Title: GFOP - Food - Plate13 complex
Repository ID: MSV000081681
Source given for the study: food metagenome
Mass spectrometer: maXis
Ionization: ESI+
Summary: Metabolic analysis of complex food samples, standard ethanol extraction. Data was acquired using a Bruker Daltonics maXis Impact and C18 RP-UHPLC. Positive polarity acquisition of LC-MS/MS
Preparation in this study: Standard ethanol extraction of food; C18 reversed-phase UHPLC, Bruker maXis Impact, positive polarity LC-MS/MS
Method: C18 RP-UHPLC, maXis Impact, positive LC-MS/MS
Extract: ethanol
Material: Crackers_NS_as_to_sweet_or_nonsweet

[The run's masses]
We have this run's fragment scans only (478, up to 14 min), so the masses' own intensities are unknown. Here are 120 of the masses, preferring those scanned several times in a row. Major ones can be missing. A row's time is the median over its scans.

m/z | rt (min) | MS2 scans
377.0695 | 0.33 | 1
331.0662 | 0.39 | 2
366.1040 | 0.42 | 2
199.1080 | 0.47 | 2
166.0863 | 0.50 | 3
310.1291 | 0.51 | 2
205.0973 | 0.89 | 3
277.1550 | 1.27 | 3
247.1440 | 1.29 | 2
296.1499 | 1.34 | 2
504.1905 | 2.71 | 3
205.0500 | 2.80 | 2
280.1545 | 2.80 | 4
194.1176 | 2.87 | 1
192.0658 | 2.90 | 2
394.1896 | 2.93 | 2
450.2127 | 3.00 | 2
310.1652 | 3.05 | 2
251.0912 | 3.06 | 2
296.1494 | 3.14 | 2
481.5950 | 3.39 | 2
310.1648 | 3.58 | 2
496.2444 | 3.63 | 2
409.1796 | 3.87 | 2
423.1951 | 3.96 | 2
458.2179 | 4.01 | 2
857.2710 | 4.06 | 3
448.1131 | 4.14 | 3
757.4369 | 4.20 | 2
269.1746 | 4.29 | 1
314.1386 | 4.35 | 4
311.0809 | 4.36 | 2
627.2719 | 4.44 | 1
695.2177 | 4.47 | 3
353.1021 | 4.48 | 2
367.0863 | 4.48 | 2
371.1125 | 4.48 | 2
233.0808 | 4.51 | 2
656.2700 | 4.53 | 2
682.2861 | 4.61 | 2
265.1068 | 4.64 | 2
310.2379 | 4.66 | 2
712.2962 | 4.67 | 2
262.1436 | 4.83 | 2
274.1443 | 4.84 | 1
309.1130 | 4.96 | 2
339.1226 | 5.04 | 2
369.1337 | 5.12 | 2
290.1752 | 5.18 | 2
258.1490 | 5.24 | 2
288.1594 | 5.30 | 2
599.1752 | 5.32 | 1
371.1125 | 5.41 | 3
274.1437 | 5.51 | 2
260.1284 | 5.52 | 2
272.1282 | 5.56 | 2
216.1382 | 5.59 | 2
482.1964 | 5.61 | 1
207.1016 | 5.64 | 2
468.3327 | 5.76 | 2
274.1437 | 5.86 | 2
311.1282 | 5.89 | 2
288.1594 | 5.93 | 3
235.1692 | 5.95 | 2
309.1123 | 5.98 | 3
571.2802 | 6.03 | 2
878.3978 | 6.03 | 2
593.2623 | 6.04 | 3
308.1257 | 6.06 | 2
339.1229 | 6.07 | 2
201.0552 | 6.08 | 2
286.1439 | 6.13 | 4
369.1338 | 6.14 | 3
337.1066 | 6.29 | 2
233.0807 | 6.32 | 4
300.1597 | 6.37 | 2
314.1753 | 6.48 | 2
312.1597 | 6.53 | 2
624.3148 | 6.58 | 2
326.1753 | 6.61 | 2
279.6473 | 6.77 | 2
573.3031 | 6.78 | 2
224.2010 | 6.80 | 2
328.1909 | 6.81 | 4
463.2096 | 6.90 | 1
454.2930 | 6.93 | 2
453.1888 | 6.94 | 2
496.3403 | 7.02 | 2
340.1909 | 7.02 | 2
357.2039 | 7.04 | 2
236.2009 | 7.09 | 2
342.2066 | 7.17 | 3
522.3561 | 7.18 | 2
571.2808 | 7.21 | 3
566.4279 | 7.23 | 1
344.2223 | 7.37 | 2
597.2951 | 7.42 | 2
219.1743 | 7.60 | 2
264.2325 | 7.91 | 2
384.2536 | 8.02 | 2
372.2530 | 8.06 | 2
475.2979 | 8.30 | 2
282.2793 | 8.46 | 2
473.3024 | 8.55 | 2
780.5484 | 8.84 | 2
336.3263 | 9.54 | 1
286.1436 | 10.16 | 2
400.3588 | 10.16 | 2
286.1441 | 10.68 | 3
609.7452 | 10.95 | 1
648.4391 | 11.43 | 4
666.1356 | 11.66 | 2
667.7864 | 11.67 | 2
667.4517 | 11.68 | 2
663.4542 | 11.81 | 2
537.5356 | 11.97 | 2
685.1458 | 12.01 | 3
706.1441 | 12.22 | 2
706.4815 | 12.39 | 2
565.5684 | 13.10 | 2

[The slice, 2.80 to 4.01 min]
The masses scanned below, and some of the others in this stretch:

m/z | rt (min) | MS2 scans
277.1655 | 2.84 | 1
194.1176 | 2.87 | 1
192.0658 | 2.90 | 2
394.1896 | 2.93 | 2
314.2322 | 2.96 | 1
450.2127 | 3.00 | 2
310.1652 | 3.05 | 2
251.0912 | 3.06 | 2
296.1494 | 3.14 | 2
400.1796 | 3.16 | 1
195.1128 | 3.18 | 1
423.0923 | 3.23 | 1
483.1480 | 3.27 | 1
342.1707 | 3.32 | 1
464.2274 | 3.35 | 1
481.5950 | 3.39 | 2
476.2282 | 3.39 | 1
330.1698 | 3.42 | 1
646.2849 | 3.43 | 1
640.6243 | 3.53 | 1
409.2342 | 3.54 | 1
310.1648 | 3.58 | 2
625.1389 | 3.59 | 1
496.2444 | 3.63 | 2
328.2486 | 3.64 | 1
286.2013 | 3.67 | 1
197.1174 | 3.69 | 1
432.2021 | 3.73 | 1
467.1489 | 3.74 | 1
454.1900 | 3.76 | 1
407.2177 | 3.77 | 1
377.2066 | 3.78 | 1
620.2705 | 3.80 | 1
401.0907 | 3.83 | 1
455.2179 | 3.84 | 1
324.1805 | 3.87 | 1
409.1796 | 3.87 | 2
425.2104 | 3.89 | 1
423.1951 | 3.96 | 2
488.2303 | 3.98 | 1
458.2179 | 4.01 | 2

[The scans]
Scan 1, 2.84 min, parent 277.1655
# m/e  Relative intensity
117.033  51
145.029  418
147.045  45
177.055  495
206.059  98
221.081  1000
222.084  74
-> Ion formula probably C14H21N4O2+. A better scan would help confirm this. Much of the strong signal is not assigned to this ion.

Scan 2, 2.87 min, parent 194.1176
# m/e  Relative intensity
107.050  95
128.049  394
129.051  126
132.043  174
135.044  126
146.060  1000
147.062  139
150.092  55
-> Composition C11H16NO2+; not identified further.
Fragment ions: 150.092 = C9H12NO+; 146.060 = C9H8NO+; 135.044 = C8H7O2+; 128.049 = C9H6N+; 107.050 = C7H7O+

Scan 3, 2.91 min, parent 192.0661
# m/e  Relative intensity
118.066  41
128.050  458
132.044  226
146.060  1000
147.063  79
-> Neutral formula C10H9NO3 ([M+H]+); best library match (2-oxo-2,3-dihydro-1H-indol-3-yl)acetic acid, SMILES O=C(O)CC1C(O)=Nc2ccccc21. Ambiguous: 2-oxo-1,2,3,4-tetrahydroquinoline-4-carboxylic acid (O=C1CC(C(=O)O)c2ccccc2N1) fits too.
Fragment ions: 146.060 = C9H8NO+; 132.044 = C8H6NO+; 128.050 = C9H6N+; 118.066 = C8H8N+

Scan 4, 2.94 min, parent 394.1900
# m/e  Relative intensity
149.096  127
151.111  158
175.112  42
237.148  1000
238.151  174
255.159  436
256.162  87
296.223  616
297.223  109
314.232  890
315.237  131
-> Losses from the precursor: SO3 to 314.232. Small ions: 149.096 C10H13O+. Ranked ion formulas (unconfirmed): C17H32NO7S+, score 0.16.

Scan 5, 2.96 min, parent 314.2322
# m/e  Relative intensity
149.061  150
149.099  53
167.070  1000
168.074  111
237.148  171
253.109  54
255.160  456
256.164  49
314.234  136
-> Ion formula probably C17H32NO4+.
Fragment ions: 314.234 = C17H32NO4+ (precursor); 237.148 = C14H21O3+; 167.070 = C9H11O3+

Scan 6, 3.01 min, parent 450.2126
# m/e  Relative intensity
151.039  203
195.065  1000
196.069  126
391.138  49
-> Likely formula C23H32NO8 ([M]+, ion C23H32NO8+).
Possible structures for C23H32NO8 [M]+ (probability): COc1cc(C(O)C(CO)Oc2ccc(C(=O)OCC[N+](C)(C)C)cc2OC)ccc1O (in silico), p=0.20; not listed, p=0.80
Fragment ions: 391.138 = C20H23O8+; 195.065 = C10H11O4+; 151.039 = C8H7O3+

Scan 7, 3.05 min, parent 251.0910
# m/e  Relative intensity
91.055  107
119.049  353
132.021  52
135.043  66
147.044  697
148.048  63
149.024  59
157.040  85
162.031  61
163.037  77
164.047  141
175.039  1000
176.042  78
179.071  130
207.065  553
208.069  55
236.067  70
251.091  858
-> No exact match. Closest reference: Sinapic acid, COc1cc(C=CC(=O)O)cc(OC)c1O ([M+H]+ 225.0757), shifted by +26.0157 (+C2H2). Likely C13H14O5, observed as [M+H]+. Suggests C2H2 more (two carbons and a double bond). The scaffold is a hypothesis.
Fragment ions: 251.091 = C13H15O5+ (precursor); 207.065 = C11H11O4+; 179.071 = C10H11O3+; 175.039 = C10H7O3+; 164.047 = C9H8O3+•; 149.024 = C8H5O3+; 147.044 = C9H7O2+; 119.049 = C8H7O+

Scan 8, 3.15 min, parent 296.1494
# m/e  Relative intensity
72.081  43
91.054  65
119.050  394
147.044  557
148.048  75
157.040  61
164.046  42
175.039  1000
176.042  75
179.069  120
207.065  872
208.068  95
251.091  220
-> Composition C15H22NO5+; not identified further.
Fragment ions: 251.091 = C13H15O5+; 207.065 = C11H11O4+; 147.044 = C9H7O2+; 119.050 = C8H7O+; 91.054 = C7H7+; 72.081 = C4H10N+

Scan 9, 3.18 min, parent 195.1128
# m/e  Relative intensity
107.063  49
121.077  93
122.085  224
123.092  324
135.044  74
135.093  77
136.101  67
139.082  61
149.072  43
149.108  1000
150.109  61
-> Likely formula C10H14N2O2 ([M+H]+, ion C10H15N2O2+). Likely class: Diazines.
Possible structures for C10H14N2O2 [M+H]+ (probability): 4-(5,6-dimethylpyrazin-2-yl)butanoic acid, Cc1ncc(CCCC(=O)O)nc1C, p=0.10; Cc1cnc(C)c(CCCC(=O)O)n1 (in silico), p=0.07; Cc1cnc(CCCC(=O)O)c(C)n1 (in silico), p=0.04; not listed, p=0.79
Fragment ions: 149.108 = C9H13N2+; 135.044 = C8H7O2+; 123.092 = C7H11N2+; 122.085 = C7H10N2+•

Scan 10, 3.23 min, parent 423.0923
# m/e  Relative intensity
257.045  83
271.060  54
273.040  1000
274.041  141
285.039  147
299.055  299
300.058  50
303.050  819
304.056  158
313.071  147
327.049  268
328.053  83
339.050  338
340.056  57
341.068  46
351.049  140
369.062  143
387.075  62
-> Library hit: Mangiferin; C19H18O11; [M+H]+; c1(O)cc2oc3cc(O)c(C4OC(CO)C(O)C(O)C4O)c(O)c3c(=O)c2cc1O. The spectrum does not separate it from 2-C-beta-Glucofuranosylmangiferin (O=c1c2cc(O)c(O)cc2oc2cc(O)c(C3OC(C(O)CO)C(O)C3O)c(O)c12). Compound class: Organoheterocyclic compounds / Benzopyrans.
Fragment ions: 369.062 = C19H13O8+; 339.050 = C18H11O7+; 313.071 = C17H13O6+; 303.050 = C15H11O7+; 299.055 = C16H11O6+; 273.040 = C14H9O6+; 271.060 = C15H11O5+; 257.045 = C14H9O5+

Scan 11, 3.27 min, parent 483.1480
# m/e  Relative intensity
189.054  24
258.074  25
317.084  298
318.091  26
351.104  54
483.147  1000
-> Likely formula C20H28O12 ([M+Na]+, ion C20H28NaO12+). Likely class: Organooxygen compounds.
Possible structures for C20H28O12 [M+Na]+ (probability): Apiopaeonoside, COc1ccc(C(C)=O)c(OC2OC(COC3OCC(O)(CO)C3O)C(O)C(O)C2O)c1, p=0.11; Paeonolide, COc1ccc(C(C)=O)c(OC2OC(COC3OCC(O)C(O)C3O)C(O)C(O)C2O)c1, p=0.04; not listed, p=0.85
Fragment ions: 483.147 = C20H28NaO12+ (precursor); 317.084 = C11H18NaO9+; 189.054 = C11H9O3+

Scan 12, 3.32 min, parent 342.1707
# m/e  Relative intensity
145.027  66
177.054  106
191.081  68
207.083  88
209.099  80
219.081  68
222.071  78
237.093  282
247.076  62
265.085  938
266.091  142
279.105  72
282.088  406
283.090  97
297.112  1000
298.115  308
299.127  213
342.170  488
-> Losses from the precursor: C2H7N to 297.112. Ranked ion formulas (unconfirmed): C20H24NO4+, score 0.88. If C20H24NO4+: peaks explained: 299.127 C18H19O4+, 297.112 C18H17O4+, 265.085 C17H13O3+, 247.076 C17H11O2+, 177.054 C10H9O3+. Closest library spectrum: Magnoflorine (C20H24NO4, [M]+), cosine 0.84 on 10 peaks; too weak to name it.

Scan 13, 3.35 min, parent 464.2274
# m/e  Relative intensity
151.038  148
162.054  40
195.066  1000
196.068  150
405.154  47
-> Ion formula probably C24H34NO8+.
Fragment ions: 405.154 = C21H25O8+; 195.066 = C10H11O4+; 151.038 = C8H7O3+

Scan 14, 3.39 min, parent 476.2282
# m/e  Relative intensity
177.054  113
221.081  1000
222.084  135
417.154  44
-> Ion formula probably C25H34NO8+.
Fragment ions: 417.154 = C22H25O8+; 221.081 = C12H13O4+; 177.054 = C10H9O3+

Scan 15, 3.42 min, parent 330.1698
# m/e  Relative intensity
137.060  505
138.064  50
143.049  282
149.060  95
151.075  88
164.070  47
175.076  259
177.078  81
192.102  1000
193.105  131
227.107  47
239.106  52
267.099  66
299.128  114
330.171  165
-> Neutral formula C19H23NO4 ([M+H]+); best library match Reticuline, SMILES c1(CC2c3cc(O)c(OC)cc3CCN2C)ccc(OC)c(O)c1. (Isoquinolines and derivatives).
Fragment ions: 330.171 = C19H24NO4+ (precursor); 299.128 = C18H19O4+; 239.106 = C16H15O2+; 227.107 = C15H15O2+; 192.102 = C11H14NO2+; 175.076 = C11H11O2+; 151.075 = C9H11O2+; 149.060 = C9H9O2+; 143.049 = C10H7O+; 137.060 = C8H9O2+

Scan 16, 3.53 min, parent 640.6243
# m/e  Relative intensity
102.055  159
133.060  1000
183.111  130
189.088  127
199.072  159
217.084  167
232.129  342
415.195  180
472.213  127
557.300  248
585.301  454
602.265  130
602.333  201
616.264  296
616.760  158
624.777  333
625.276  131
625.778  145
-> Small ions: 102.055 C4H8NO2+.

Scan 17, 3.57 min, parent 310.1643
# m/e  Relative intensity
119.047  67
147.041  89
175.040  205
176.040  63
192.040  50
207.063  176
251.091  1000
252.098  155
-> Losses from the precursor: C3H9N to 251.091. Ranked ion formulas (unconfirmed): C16H24NO5+, score 0.08. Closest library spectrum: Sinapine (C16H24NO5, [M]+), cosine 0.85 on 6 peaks; too weak to name it.

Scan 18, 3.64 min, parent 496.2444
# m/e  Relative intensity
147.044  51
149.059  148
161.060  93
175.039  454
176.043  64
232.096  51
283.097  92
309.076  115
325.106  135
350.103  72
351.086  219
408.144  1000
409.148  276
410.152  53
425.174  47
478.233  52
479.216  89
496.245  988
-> Likely formula C27H33N3O6 ([M+H]+, ion C27H34N3O6+).
Possible structures for C27H33N3O6 [M+H]+ (probability): COc1ccc2cc1Oc1cc(cc(OC)c1O)C=CC(=O)NCCCCNCCCNC(=O)C=C2, p=0.07; COc1cc2ccc1Oc1cc(cc(OC)c1O)C=CC(=O)NCCCCNCCCNC(=O)C=C2 (in silico), p=0.05; COc1c2ccc(c1OC)Oc1cc(ccc1O)C=CC(=O)NCCCNCCCCNC(=O)C=C2, p=0.04; not listed, p=0.84
Fragment ions: 496.245 = C27H34N3O6+ (precursor); 479.216 = C27H31N2O6+; 478.233 = C27H32N3O5+; 408.144 = C23H22NO6+; 351.086 = C20H15O6+; 350.103 = C20H16NO5+; 325.106 = C19H17O5+; 309.076 = C18H13O5+; 283.097 = C17H15O4+; 175.039 = C10H7O3+; 161.060 = C10H9O2+; 149.059 = C9H9O2+; 147.044 = C9H7O2+

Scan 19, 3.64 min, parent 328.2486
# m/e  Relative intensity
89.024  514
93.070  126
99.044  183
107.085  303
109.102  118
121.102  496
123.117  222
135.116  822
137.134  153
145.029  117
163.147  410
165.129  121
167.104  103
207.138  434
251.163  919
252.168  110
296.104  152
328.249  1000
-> Small ions: 123.117 C9H15+, 107.085 C8H11+, 99.044 C5H7O2+, 93.070 C7H9+.

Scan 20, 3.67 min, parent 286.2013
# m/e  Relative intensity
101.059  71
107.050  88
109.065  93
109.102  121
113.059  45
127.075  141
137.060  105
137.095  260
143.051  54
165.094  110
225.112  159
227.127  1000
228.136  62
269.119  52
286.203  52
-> Losses from the precursor: C3H9N to 227.127. Small ions: 109.102 C8H13+, 109.065 C7H9O+. Ranked ion formulas (unconfirmed): C15H28NO4+, score 0.44.

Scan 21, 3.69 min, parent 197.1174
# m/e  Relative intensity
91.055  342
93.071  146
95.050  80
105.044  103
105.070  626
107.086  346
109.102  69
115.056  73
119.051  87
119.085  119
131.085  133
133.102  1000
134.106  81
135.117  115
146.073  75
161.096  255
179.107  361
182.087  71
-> Putatively Loliolide (C11H16O3, [M+H]+): CC1(C)CC(O)CC2(C)OC(=O)C=C12. Compound class: Benzofurans.
Fragment ions: 179.107 = C11H15O2+; 161.096 = C11H13O+; 135.117 = C10H15+; 133.102 = C10H13+; 131.085 = C10H11+; 119.085 = C9H11+; 109.102 = C8H13+; 107.086 = C8H11+; 105.070 = C8H9+; 95.050 = C6H7O+; 91.055 = C7H7+

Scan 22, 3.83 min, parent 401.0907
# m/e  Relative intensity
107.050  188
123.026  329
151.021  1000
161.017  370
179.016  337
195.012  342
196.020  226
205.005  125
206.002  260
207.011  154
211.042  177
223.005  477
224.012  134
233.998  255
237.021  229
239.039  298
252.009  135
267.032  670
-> Tentatively COc1cc(C=C2SC3OC(CO)C(O)C(O)C3OC2=O)cc(OC)c1O or a related isomer (C17H20O9S, [M+H]+).
Possible structures for C17H20O9S [M+H]+ (probability): COc1cc(C=C2SC3OC(CO)C(O)C(O)C3OC2=O)cc(OC)c1O, p=0.40; not listed, p=0.60
Fragment ions: 267.032 = C12H11O5S+; 252.009 = C11H8O5S+•; 237.021 = C11H9O4S+; 233.998 = C11H6O4S+•; 223.005 = C10H7O4S+; 211.042 = C10H11O3S+; 207.011 = C10H7O3S+; 196.020 = C9H8O3S+•; 195.012 = C9H7O3S+; 179.016 = C9H7O2S+; 151.021 = C8H7OS+; 123.026 = C7H7S+; 107.050 = C7H7O+

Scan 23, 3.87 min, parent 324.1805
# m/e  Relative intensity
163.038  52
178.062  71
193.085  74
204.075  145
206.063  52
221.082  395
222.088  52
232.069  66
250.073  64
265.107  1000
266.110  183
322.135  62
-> Likely formula C17H26NO5 ([M]+, ion C17H26NO5+).
Possible structures for C17H26NO5 [M]+ (probability): COc1cc(C=CC(=O)OCC[N+](C)(C)C)cc(OC)c1OC (in silico), p=0.18; not listed, p=0.82
Fragment ions: 265.107 = C14H17O5+; 221.082 = C12H13O4+; 193.085 = C11H13O3+; 163.038 = C9H7O3+

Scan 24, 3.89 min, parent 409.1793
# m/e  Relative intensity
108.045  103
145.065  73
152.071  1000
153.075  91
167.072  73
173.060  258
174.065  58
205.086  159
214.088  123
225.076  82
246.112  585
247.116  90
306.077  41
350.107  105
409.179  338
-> Losses from the precursor: C3H9N to 350.107. Small ions: 152.071 C8H10NO2+, 108.045 C6H6NO+.

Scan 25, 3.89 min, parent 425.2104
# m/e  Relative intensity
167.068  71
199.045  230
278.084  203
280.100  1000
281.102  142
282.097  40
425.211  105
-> Ranked ion formulas (unconfirmed): C21H33N2O5S+, score 0.22.

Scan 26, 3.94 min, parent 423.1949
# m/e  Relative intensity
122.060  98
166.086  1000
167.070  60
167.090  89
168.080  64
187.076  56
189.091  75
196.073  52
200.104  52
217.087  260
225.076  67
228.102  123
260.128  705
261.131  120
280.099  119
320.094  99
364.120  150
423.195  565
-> Losses from the precursor: C3H9N to 364.120. Small ions: 122.060 C7H8NO+.

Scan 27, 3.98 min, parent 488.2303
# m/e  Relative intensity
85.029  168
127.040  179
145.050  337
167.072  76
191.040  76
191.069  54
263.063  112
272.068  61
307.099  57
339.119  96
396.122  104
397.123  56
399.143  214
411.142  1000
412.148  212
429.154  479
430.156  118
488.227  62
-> Small ions: 145.050 C6H9O4+.

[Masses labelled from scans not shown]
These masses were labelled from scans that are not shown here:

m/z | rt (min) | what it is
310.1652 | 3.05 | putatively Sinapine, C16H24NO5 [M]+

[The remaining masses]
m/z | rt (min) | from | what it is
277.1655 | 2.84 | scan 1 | tentatively C14H21N4O2+ (the spectrum may be mixed)
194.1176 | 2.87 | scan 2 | C11H16NO2+
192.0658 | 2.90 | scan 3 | putatively (2-oxo-2,3-dihydro-1H-indol-3-yl)acetic acid or an isomer, C10H9NO3 [M+H]+
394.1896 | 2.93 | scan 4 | unknown
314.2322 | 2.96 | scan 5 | tentatively C17H32NO4+
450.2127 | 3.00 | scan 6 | probably C23H32NO8 [M]+
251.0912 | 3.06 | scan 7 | probably C13H14O5 [M+H]+
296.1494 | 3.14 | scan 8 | C15H22NO5+
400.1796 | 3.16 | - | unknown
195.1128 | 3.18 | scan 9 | probably C10H14N2O2 [M+H]+
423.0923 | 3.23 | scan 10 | putatively Mangiferin or an isomer, C19H18O11 [M+H]+
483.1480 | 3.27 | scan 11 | probably C20H28O12 [M+Na]+
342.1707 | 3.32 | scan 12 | unknown
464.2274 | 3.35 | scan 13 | tentatively C24H34NO8+
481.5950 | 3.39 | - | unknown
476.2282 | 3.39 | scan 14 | tentatively C25H34NO8+
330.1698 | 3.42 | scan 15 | putatively Reticuline, C19H23NO4 [M+H]+
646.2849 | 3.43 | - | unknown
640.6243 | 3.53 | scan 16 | unknown
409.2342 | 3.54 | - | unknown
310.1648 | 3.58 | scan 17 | unknown
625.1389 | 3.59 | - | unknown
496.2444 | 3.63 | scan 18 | probably C27H33N3O6 [M+H]+
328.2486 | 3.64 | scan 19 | unknown
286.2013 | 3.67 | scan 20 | unknown
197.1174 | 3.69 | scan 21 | putatively Loliolide, C11H16O3 [M+H]+
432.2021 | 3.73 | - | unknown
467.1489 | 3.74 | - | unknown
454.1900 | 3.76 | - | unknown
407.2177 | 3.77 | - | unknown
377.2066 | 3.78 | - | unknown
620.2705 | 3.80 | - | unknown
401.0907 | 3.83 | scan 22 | tentatively COc1cc(C=C2SC3OC(CO)C(O)C(O)C3OC2=O)cc(OC)c1O or an isomer, C17H20O9S [M+H]+
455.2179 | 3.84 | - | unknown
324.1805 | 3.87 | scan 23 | probably C17H26NO5 [M]+
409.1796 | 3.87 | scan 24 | unknown
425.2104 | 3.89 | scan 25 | unknown
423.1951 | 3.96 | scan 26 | unknown
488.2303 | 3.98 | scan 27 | unknown
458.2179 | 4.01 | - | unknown